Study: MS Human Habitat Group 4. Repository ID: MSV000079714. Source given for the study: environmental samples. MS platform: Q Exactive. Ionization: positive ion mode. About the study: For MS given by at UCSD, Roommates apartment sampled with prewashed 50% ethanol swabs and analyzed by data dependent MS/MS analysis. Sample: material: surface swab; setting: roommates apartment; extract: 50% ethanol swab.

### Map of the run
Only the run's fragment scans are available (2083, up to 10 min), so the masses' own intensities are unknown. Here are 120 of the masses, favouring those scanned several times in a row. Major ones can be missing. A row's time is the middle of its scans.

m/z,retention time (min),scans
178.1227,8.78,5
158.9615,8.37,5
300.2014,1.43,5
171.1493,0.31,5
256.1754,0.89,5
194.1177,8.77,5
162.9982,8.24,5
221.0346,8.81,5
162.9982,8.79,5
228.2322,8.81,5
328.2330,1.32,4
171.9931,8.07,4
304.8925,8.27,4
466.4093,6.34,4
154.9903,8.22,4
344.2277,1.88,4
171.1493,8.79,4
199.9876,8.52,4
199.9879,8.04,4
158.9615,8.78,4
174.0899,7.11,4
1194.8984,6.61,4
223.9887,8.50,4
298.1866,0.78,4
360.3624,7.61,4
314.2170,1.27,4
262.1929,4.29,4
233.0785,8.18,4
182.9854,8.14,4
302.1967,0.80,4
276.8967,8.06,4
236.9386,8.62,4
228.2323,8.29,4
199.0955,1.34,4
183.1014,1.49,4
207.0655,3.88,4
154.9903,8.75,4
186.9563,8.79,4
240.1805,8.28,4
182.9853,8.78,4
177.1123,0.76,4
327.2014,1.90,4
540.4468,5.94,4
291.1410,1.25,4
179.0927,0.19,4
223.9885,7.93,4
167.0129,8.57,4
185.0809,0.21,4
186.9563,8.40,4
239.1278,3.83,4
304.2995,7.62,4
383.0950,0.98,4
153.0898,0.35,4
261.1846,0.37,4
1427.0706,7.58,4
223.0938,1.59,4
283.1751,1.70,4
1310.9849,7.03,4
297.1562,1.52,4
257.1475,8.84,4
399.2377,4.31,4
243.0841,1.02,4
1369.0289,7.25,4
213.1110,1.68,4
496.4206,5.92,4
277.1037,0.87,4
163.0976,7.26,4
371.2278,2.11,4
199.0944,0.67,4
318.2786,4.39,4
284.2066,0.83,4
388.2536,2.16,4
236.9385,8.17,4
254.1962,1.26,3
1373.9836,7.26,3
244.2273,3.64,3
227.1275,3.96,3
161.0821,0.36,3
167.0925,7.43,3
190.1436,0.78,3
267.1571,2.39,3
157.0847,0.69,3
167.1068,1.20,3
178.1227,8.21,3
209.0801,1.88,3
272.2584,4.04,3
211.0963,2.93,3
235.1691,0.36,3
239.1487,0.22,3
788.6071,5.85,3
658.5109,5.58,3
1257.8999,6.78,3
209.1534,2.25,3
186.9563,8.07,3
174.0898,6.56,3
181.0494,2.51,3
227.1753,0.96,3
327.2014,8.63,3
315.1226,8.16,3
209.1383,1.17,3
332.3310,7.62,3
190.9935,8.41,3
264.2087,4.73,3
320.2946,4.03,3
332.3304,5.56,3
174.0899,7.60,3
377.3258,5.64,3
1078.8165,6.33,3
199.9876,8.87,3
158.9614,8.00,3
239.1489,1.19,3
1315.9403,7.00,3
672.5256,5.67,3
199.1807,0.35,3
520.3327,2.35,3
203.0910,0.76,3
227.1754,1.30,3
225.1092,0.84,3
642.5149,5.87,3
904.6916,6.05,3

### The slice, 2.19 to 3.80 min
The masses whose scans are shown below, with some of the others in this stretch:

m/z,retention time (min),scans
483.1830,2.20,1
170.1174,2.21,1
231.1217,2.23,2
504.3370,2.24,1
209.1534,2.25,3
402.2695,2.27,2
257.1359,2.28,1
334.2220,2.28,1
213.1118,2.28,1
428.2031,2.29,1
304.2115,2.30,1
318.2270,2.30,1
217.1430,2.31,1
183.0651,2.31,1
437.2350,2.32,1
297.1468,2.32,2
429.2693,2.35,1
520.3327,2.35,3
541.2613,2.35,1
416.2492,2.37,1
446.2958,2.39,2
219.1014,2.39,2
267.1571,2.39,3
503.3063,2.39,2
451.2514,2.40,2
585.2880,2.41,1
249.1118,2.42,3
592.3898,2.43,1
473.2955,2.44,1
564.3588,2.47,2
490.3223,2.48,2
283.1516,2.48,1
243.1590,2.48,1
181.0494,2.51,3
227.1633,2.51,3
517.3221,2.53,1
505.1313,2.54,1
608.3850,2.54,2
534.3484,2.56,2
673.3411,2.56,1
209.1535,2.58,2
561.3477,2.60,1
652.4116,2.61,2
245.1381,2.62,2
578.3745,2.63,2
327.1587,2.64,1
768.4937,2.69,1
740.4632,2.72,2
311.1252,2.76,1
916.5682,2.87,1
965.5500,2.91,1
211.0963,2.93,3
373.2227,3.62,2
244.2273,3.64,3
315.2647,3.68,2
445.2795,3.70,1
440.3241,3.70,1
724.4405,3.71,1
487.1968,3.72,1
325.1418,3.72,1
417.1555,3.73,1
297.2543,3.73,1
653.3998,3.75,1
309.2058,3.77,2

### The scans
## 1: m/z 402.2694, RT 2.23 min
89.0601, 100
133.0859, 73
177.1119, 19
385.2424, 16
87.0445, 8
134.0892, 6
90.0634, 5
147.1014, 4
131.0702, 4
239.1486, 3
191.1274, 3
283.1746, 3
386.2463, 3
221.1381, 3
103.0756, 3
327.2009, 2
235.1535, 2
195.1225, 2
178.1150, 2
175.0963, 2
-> Ion C17H40NO9+, likely [M+NH4]+ of C17H36O9; structure open. Class: Organooxygen compounds.
Ranked candidates for C17H36O9 [M+NH4]+: COCCOCCOCCOCCOCCOCCOCCOCCO: 0.23; OCCOCCOCCOCCCOCCOCCOCCOCCO (in silico): 0.06; OCCOCCOCCCOCCOCCOCCOCCOCCO (in silico): 0.03; not listed: 0.68
Peak formulas, by exact mass: m/z 87.0445 C4H7O2+; m/z 89.0601 C4H9O2+; m/z 131.0702 C6H11O3+; m/z 147.1014 C7H15O3+; m/z 177.1119 C8H17O4+; m/z 385.2424 C17H37O9+

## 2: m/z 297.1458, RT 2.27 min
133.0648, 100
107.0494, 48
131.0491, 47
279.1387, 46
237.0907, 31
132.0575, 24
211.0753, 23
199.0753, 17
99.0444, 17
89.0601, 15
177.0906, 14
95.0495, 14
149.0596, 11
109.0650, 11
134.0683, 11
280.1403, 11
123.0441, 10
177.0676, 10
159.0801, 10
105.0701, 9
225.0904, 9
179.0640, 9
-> Ranked ion formulas (unconfirmed): C12H26O6P+, score 0.79; C17H22NaO3+, score 0.20. If right, neutral C12H25O6P, [M+H]+. If C12H26O6P+: fragment formulas: 177.0906 C11H13O2+, 177.0676 C7H14O3P+, 159.0801 C11H11O+, 149.0596 C9H9O2+, 133.0648 C9H9O+, 131.0491 C9H7O+, 123.0441 C7H7O2+, 109.0650 C7H9O+, 107.0494 C7H7O+, 105.0701 C8H9+, 99.0444 C5H7O2+, 95.0495 C6H7O+, 89.0601 C4H9O2+.

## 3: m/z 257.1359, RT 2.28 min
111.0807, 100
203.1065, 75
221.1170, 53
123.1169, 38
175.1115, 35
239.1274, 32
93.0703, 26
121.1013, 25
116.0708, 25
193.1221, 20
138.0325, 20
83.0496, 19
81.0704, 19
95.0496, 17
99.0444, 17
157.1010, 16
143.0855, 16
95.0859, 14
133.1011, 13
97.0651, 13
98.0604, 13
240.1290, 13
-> Low-mass fragments fit 157.1010 C12H13+, 143.0855 C11H11+, 121.1013 C9H13+, 98.0604 C5H8NO+, 95.0859 C7H11+, 93.0703 C7H9+, 81.0704 C6H9+.

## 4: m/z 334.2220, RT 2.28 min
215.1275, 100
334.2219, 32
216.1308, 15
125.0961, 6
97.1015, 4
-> Ranked ion formulas (unconfirmed): C16H32NO6+, score 0.80. If C16H32NO6+: peaks explained: 215.1275 C11H19O4+, 125.0961 C8H13O+, 97.1015 C7H13+.

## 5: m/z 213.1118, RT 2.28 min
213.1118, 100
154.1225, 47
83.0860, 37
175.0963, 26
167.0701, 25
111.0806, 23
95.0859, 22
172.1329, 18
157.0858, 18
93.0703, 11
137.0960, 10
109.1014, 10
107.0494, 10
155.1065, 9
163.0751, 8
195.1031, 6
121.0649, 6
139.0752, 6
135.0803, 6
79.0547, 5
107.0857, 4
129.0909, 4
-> Composition C11H17O4+; not identified further.
Ranked candidates for C11H16O4 [M+H]+: 8-oxo-8-prop-2-ynoxyoctanoic acid, C#CCOC(=O)CCCCCCC(=O)O: 0.20; not listed: 0.80
Peak formulas, by exact mass: m/z 79.0547 C6H7+; m/z 83.0860 C6H11+; m/z 93.0703 C7H9+; m/z 95.0859 C7H11+; m/z 107.0494 C7H7O+; m/z 107.0857 C8H11+; m/z 109.1014 C8H13+; m/z 111.0806 C7H11O+; m/z 121.0649 C8H9O+; m/z 129.0909 C7H13O2+; m/z 135.0803 C9H11O+; m/z 137.0960 C9H13O+; m/z 139.0752 C8H11O2+; m/z 155.1065 C9H15O2+; m/z 157.0858 C8H13O3+; m/z 163.0751 C10H11O2+; m/z 167.0701 C9H11O3+; m/z 175.0963 C8H15O4+; m/z 213.1118 C11H17O4+ precursor

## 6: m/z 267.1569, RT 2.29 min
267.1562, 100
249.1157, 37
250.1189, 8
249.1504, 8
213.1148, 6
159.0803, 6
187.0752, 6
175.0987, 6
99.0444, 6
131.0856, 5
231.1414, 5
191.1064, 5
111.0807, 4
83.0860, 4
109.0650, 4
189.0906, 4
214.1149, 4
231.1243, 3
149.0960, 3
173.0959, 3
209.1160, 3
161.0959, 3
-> Ion formula probably C13H24NaO4+. This scan alone may not settle the call.

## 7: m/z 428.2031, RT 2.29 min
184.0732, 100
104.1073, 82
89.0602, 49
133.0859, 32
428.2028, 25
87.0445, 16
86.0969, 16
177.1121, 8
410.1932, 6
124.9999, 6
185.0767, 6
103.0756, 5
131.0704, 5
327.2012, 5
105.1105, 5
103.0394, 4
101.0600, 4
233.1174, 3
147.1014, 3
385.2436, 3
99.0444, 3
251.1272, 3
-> Likely the lipid LPC 9:1;O2 (C17H34NO9P, [M+H]+).
Peak formulas, by exact mass: m/z 86.0969 C5H12N+; m/z 87.0445 C4H7O2+; m/z 89.0602 C4H9O2+; m/z 103.0394 C4H7O3+; m/z 103.0756 C5H11O2+; m/z 104.1073 C5H14NO+; m/z 124.9999 C2H6O4P+; m/z 131.0704 C6H11O3+; m/z 177.1121 C8H17O4+; m/z 184.0732 C5H15NO4P+; m/z 410.1932 C17H33NO8P+; m/z 428.2028 C17H35NO9P+ precursor

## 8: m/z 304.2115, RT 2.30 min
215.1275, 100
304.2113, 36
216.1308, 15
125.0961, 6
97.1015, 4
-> Ion C15H30NO5+, likely [M]+ of C15H30NO5; structure open.
Ranked candidates for C15H30NO5 [M]+: C[N+](C)(CCO)CCOC(=O)CCCCCCCC(=O)O (in silico): 0.18; not listed: 0.82
Peak formulas, by exact mass: m/z 97.1015 C7H13+; m/z 125.0961 C8H13O+; m/z 215.1275 C11H19O4+; m/z 304.2113 C15H30NO5+ precursor

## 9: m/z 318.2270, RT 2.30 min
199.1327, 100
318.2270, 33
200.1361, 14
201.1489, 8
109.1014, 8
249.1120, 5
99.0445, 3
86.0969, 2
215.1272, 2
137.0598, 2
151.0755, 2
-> Ranked ion formulas (unconfirmed): C16H32NO5+, score 0.54. If C16H32NO5+: assigned ions: 201.1489 C11H21O3+, 199.1327 C11H19O3+, 109.1014 C8H13+.

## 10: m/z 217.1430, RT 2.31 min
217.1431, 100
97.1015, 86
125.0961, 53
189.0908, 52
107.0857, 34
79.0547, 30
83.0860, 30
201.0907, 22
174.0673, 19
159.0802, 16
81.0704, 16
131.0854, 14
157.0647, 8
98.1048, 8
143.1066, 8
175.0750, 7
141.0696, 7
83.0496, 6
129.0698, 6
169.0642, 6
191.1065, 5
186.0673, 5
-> Ion C11H21O4+, likely [M+H]+ of C11H20O4; structure open.
Peak formulas, by exact mass: m/z 79.0547 C6H7+; m/z 81.0704 C6H9+; m/z 83.0496 C5H7O+; m/z 83.0860 C6H11+; m/z 97.1015 C7H13+; m/z 107.0857 C8H11+; m/z 125.0961 C8H13O+; m/z 129.0698 C10H9+; m/z 131.0854 C10H11+; m/z 143.1066 C8H15O2+; m/z 217.1431 C11H21O4+ precursor

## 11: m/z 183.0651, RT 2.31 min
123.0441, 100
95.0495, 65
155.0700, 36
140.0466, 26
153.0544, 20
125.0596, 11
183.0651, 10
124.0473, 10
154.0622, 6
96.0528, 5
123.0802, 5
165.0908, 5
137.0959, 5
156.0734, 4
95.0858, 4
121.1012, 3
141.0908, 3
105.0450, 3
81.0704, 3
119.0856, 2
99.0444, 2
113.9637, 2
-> Ion C9H11O4+, likely [M+H]+ of C9H10O4; structure open.
Ranked candidates for C9H10O4 [M+H]+: Syringaldehyde, COc1cc(C=O)cc(OC)c1O: 0.29; 5-hydroxy-2,4-dimethoxybenzaldehyde, COc1cc(OC)c(C=O)cc1O: 0.03; 4-hydroxy-2,5-dimethoxybenzaldehyde, COc1cc(C=O)c(OC)cc1O: 0.03; not listed: 0.65
Peak formulas, by exact mass: m/z 95.0495 C6H7O+; m/z 123.0441 C7H7O2+; m/z 125.0596 C7H9O2+; m/z 140.0466 C7H8O3+•; m/z 153.0544 C8H9O3+; m/z 155.0700 C8H11O3+; m/z 183.0651 C9H11O4+ precursor

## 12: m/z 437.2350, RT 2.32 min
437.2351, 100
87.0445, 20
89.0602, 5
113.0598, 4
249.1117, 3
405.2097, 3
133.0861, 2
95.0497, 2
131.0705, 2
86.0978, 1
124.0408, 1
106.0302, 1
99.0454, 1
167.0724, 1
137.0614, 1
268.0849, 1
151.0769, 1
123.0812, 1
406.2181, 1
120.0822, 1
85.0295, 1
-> Tentatively Nonaethylene glycol, OCCOCCOCCOCCOCCOCCOCCOCCOCCO (C18H38O10, [M+Na]+). Another ion of the same compound would help confirm this.
Peak formulas, by exact mass: m/z 87.0445 C4H7O2+; m/z 89.0602 C4H9O2+; m/z 95.0497 C6H7O+; m/z 113.0598 C6H9O2+; m/z 131.0705 C6H11O3+; m/z 405.2097 C17H34NaO9+; m/z 437.2351 C18H38NaO10+ precursor

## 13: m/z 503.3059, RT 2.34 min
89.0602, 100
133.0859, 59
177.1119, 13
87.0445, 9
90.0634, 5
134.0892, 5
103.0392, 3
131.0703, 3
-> Neutral formula C22H46O12 ([M+H]+); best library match undecaethylene glycol, SMILES OCCOCCOCCOCCOCCOCCOCCOCCOCCOCCOCCO. Class: Organic oxygen compounds / Organooxygen compounds.
Peak formulas, by exact mass: m/z 87.0445 C4H7O2+; m/z 89.0602 C4H9O2+ (*CCOCCO); m/z 131.0703 C6H11O3+; m/z 177.1119 C8H17O4+ (*CCOCCOCCOCCO)

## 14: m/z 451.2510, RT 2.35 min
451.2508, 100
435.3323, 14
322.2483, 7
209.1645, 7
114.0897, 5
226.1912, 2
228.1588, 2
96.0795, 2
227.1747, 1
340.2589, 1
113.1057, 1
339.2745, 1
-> Ion formula probably C19H40NaO10+. Another ion of the same compound would help confirm this.

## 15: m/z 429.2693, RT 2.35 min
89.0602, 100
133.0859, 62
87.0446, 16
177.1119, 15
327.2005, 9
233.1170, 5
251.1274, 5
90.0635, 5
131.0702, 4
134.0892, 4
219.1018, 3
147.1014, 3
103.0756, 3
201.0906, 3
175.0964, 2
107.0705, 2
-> Ion C19H41O10+, likely [M+H]+ of C19H40O10; structure open. Class: Organooxygen compounds.
Peak formulas, by exact mass: m/z 87.0446 C4H7O2+; m/z 89.0602 C4H9O2+; m/z 131.0702 C6H11O3+; m/z 177.1119 C8H17O4+; m/z 233.1170 C14H17O3+; m/z 327.2005 C14H31O8+

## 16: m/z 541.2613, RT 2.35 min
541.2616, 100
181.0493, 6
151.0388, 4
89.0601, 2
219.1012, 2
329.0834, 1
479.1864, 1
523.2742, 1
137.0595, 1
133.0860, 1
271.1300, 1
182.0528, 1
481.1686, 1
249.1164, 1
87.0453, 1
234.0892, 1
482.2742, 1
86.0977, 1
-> Appears at about the same time as scan 13, and the two masses fit one molecule, C22H46O12, as [M+H]+ there and [M+K]+ here. [M+K]+ of C22H46O12, probably undecaethylene glycol, OCCOCCOCCOCCOCCOCCOCCOCCOCCOCCOCCO. Class: Organooxygen compounds. Another ion of the same compound would help confirm this.
Peak formulas, by exact mass: m/z 89.0601 C4H9O2+ (*CCOCCO); m/z 137.0595 C8H9O2+; m/z 151.0388 C8H7O3+; m/z 181.0493 C9H9O4+; m/z 219.1012 C13H15O3+; m/z 271.1300 C12H24KO4+; m/z 541.2616 C22H46KO12+ precursor

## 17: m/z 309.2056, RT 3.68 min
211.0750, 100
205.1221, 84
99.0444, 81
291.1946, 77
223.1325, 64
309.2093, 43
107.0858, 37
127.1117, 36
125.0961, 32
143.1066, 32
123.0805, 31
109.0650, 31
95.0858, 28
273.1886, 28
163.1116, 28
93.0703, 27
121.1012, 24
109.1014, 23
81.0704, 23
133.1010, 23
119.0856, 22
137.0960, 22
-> Composition C18H29O4+; not identified further.
Peak formulas, by exact mass: m/z 81.0704 C6H9+; m/z 93.0703 C7H9+; m/z 95.0858 C7H11+; m/z 99.0444 C5H7O2+; m/z 107.0858 C8H11+; m/z 109.0650 C7H9O+; m/z 109.1014 C8H13+; m/z 119.0856 C9H11+; m/z 121.1012 C9H13+; m/z 123.0805 C8H11O+; m/z 125.0961 C8H13O+; m/z 127.1117 C8H15O+; m/z 137.0960 C9H13O+; m/z 143.1066 C8H15O2+; m/z 163.1116 C11H15O+; m/z 205.1221 C13H17O2+; m/z 223.1325 C13H19O3+; m/z 291.1946 C18H27O3+; m/z 309.2093 C18H29O4+ precursor

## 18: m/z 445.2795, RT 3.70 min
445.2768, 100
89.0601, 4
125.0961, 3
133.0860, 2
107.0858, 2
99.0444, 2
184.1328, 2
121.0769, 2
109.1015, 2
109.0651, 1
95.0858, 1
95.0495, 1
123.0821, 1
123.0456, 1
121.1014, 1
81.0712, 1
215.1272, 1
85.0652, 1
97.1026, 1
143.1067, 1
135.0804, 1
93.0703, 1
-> Low-mass fragments fit 143.1067 C8H15O2+, 135.0804 C9H11O+, 125.0961 C8H13O+, 121.1014 C9H13+, 109.1015 C8H13+, 109.0651 C7H9O+, 107.0858 C8H11+, 99.0444 C5H7O2+, 95.0858 C7H11+, 95.0495 C6H7O+, 93.0703 C7H9+, 89.0601 C4H9O2+, 85.0652 C5H9O+. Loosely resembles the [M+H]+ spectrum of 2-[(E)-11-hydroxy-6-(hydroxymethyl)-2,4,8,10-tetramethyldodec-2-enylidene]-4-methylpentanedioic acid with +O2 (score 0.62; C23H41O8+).

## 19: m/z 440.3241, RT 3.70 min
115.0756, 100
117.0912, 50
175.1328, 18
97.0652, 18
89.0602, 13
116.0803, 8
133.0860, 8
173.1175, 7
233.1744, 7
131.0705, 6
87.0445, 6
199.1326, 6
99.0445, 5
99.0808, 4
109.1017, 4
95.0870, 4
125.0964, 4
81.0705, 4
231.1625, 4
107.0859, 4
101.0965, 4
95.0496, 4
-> Low-mass fragments fit 173.1175 C9H17O3+, 131.0705 C6H11O3+, 117.0912 C6H13O2+, 115.0756 C6H11O2+, 97.0652 C6H9O+, 89.0602 C4H9O2+, 87.0445 C4H7O2+.

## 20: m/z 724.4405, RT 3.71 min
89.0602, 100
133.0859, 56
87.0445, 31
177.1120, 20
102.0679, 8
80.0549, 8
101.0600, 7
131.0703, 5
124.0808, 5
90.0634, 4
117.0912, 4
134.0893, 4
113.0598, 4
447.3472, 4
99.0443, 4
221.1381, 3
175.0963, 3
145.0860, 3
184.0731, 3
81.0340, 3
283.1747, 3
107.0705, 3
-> Low-mass fragments fit 131.0703 C6H11O3+, 101.0600 C5H9O2+, 89.0602 C4H9O2+, 87.0445 C4H7O2+. Ranked ion formulas (unconfirmed): C42H62NO9+, score 0.34; C35H67NO12P+, score 0.09.

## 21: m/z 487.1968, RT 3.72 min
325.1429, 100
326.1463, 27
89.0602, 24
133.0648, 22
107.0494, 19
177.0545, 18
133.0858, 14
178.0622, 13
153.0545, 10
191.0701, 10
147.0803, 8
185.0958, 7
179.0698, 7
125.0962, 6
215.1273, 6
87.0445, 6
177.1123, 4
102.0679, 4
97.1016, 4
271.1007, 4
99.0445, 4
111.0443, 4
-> Mass differences fit C6H10O5 to 325.1429. Low-mass fragments fit 125.0962 C8H13O+, 107.0494 C7H7O+, 89.0602 C4H9O2+, 87.0445 C4H7O2+.

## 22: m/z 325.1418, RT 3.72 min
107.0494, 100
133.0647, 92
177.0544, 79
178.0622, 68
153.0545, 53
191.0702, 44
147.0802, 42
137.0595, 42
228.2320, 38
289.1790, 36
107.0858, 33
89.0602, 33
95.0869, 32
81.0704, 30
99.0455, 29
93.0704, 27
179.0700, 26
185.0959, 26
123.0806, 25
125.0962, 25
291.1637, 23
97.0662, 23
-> Low-mass fragments fit 125.0962 C8H13O+, 123.0806 C8H11O+, 107.0858 C8H11+, 107.0494 C7H7O+, 93.0704 C7H9+, 89.0602 C4H9O2+, 81.0704 C6H9+. Ranked ion formulas (unconfirmed): C20H21O4+, score 0.24.

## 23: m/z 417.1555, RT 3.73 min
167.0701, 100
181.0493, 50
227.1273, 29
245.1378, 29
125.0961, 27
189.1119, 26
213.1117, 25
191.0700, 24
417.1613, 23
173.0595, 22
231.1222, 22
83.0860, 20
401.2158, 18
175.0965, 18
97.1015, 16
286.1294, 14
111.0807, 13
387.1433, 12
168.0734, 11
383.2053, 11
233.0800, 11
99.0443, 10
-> Ion formula probably C22H25O8+.
Peak formulas, by exact mass: m/z 83.0860 C6H11+; m/z 97.1015 C7H13+; m/z 99.0443 C5H7O2+; m/z 111.0807 C7H11O+; m/z 125.0961 C8H13O+; m/z 167.0701 C9H11O3+; m/z 173.0595 C11H9O2+; m/z 175.0965 C8H15O4+; m/z 181.0493 C9H9O4+; m/z 189.1119 C9H17O4+; m/z 191.0700 C11H11O3+; m/z 213.1117 C11H17O4+; m/z 227.1273 C12H19O4+; m/z 231.1222 C11H19O5+; m/z 233.0800 C13H13O4+; m/z 387.1433 C21H23O7+

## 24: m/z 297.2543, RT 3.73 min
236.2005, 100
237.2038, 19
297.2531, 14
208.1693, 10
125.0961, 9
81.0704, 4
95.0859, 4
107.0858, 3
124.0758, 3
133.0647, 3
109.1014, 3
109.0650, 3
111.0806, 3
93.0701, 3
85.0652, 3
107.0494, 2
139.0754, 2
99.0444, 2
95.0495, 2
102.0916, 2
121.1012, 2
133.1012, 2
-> Ion formula probably C17H33N2O2+. Another ion of the same compound would help confirm this.
Peak formulas, by exact mass: m/z 125.0961 C8H13O+; m/z 208.1693 C13H22NO+; m/z 236.2005 C15H26NO+; m/z 297.2531 C17H33N2O2+ precursor

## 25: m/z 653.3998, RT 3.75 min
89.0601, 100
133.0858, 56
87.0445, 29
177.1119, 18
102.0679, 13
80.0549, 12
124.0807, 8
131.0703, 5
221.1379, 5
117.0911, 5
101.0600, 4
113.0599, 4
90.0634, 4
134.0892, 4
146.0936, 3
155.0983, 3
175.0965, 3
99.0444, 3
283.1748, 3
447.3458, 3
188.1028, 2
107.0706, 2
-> Low-mass fragments fit 131.0703 C6H11O3+, 89.0601 C4H9O2+, 87.0445 C4H7O2+. Ranked ion formulas (unconfirmed): C34H57N2O10+, score 0.09.

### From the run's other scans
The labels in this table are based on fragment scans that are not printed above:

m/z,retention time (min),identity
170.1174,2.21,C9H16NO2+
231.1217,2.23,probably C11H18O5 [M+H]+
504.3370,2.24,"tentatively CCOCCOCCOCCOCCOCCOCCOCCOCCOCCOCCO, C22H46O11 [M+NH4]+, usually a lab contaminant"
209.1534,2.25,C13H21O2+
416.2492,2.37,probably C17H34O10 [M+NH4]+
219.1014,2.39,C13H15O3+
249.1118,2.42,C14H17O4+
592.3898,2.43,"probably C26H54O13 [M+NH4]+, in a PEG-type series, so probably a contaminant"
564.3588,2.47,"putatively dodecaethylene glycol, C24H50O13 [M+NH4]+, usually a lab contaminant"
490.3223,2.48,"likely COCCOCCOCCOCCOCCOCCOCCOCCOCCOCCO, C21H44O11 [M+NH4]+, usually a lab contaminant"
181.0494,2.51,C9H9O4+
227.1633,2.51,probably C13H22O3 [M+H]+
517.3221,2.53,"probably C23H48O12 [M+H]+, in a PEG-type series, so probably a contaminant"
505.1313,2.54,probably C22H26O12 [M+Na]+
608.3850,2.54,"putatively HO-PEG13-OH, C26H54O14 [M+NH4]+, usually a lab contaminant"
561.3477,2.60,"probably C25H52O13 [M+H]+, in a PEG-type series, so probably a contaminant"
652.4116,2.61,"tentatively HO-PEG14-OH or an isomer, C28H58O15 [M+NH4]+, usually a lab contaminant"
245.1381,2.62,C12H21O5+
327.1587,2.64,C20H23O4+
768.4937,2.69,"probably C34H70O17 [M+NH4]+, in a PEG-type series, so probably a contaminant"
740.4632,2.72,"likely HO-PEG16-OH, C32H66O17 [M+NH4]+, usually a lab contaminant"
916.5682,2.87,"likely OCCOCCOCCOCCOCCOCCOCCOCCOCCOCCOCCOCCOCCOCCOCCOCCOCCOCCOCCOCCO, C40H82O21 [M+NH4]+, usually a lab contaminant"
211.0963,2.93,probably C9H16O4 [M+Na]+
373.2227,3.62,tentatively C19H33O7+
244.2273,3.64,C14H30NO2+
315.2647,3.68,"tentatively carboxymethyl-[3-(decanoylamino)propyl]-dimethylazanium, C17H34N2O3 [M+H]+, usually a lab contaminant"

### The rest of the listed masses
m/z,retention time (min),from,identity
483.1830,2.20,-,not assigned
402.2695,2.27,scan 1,"probably C17H36O9 [M+NH4]+, in a PEG-type series, so probably a contaminant"
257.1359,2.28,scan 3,not assigned
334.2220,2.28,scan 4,not assigned
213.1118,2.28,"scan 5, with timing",probably [M+H-H2O]+ of the molecule that gives 231.1217 (C11H18O5)
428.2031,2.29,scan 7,"likely LPC 9:1;O2, C17H34NO9P [M+H]+"
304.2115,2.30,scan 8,probably C15H30NO5 [M]+
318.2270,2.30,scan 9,not assigned
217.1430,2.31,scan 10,probably C11H20O4 [M+H]+
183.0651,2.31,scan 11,probably C9H10O4 [M+H]+
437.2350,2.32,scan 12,"tentatively Nonaethylene glycol, C18H38O10 [M+Na]+, usually a lab contaminant"
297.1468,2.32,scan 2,not assigned
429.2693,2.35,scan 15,"probably C19H40O10 [M+H]+, in a PEG-type series, so probably a contaminant"
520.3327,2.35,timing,"probably [M+NH4]+ of the molecule that gives 503.3063 (putatively undecaethylene glycol), usually a lab contaminant"
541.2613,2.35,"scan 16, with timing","probably [M+K]+ of the molecule that gives 503.3063 (putatively undecaethylene glycol), usually a lab contaminant"
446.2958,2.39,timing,"probably [M+NH4]+ of the molecule that gives 429.2693 (C19H40O10), in a PEG-type series, so probably a contaminant"
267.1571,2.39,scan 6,tentatively C13H24NaO4+
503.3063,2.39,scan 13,"putatively undecaethylene glycol, C22H46O12 [M+H]+, usually a lab contaminant"
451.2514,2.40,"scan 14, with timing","probably [M+Na]+ of the molecule that gives 429.2693 (C19H40O10), in a PEG-type series, so probably a contaminant"
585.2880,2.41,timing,"probably [M+K]+ of the molecule that gives 564.3588 (putatively dodecaethylene glycol), usually a lab contaminant"
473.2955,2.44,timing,"probably [M+H]+ of the molecule that gives 490.3223 (likely COCCOCCOCCOCCOCCOCCOCCOCCOCCOCCO), usually a lab contaminant"
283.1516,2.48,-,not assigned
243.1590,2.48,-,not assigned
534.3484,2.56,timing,"probably [M+NH4]+ of the molecule that gives 517.3221 (C23H48O12), in a PEG-type series, so probably a contaminant"
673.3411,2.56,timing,"probably [M+K]+ of the molecule that gives 652.4116 (tentatively HO-PEG14-OH or an isomer), usually a lab contaminant"
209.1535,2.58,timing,probably [M+H-H2O]+ of the molecule that gives 227.1633 (C13H22O3)
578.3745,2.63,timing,"probably [M+NH4]+ of the molecule that gives 561.3477 (C25H52O13), in a PEG-type series, so probably a contaminant"
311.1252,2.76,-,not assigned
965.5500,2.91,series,"probably an ethoxylated polymer, in a series with steps of C2H4O"
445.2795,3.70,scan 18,not assigned
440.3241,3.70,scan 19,not assigned
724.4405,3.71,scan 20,not assigned
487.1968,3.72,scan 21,not assigned
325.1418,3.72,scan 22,not assigned
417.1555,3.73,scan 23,tentatively C22H25O8+
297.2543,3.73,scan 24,tentatively C17H33N2O2+
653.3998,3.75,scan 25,not assigned
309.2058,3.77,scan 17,C18H29O4+

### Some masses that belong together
- At 2.23 min, 2 masses probably come from one molecule, C11H18O5: 231.1217 [M+H]+ and 213.1118 [M+H-H2O]+.
- At 2.35 min, 3 masses probably come from one molecule, C19H40O10, in a PEG-type series, so probably a contaminant: 429.2693 [M+H]+, 451.2514 [M+Na]+ and 446.2958 [M+NH4]+.
- At 2.39 min, 3 masses probably come from one molecule, putatively undecaethylene glycol (C22H46O12), usually a lab contaminant: 503.3063 [M+H]+, 520.3327 [M+NH4]+ and 541.2613 [M+K]+.
- At 2.47 min, 2 masses probably come from one molecule, putatively dodecaethylene glycol (C24H50O13), usually a lab contaminant: 564.3588 [M+NH4]+ and 585.2880 [M+K]+.
- At 2.48 min, 2 masses probably come from one molecule, likely COCCOCCOCCOCCOCCOCCOCCOCCOCCOCCO (C21H44O11), usually a lab contaminant: 490.3223 [M+NH4]+ and 473.2955 [M+H]+.
- At 2.51 min, 2 masses probably come from one molecule, C13H22O3: 227.1633 [M+H]+ and 209.1535 [M+H-H2O]+.
- At 2.53 min, 2 masses probably come from one molecule, C23H48O12, in a PEG-type series, so probably a contaminant: 517.3221 [M+H]+ and 534.3484 [M+NH4]+.
- At 2.60 min, 2 masses probably come from one molecule, C25H52O13, in a PEG-type series, so probably a contaminant: 561.3477 [M+H]+ and 578.3745 [M+NH4]+.
- At 2.61 min, 2 masses probably come from one molecule, tentatively HO-PEG14-OH or an isomer (C28H58O15), usually a lab contaminant: 652.4116 [M+NH4]+ and 673.3411 [M+K]+.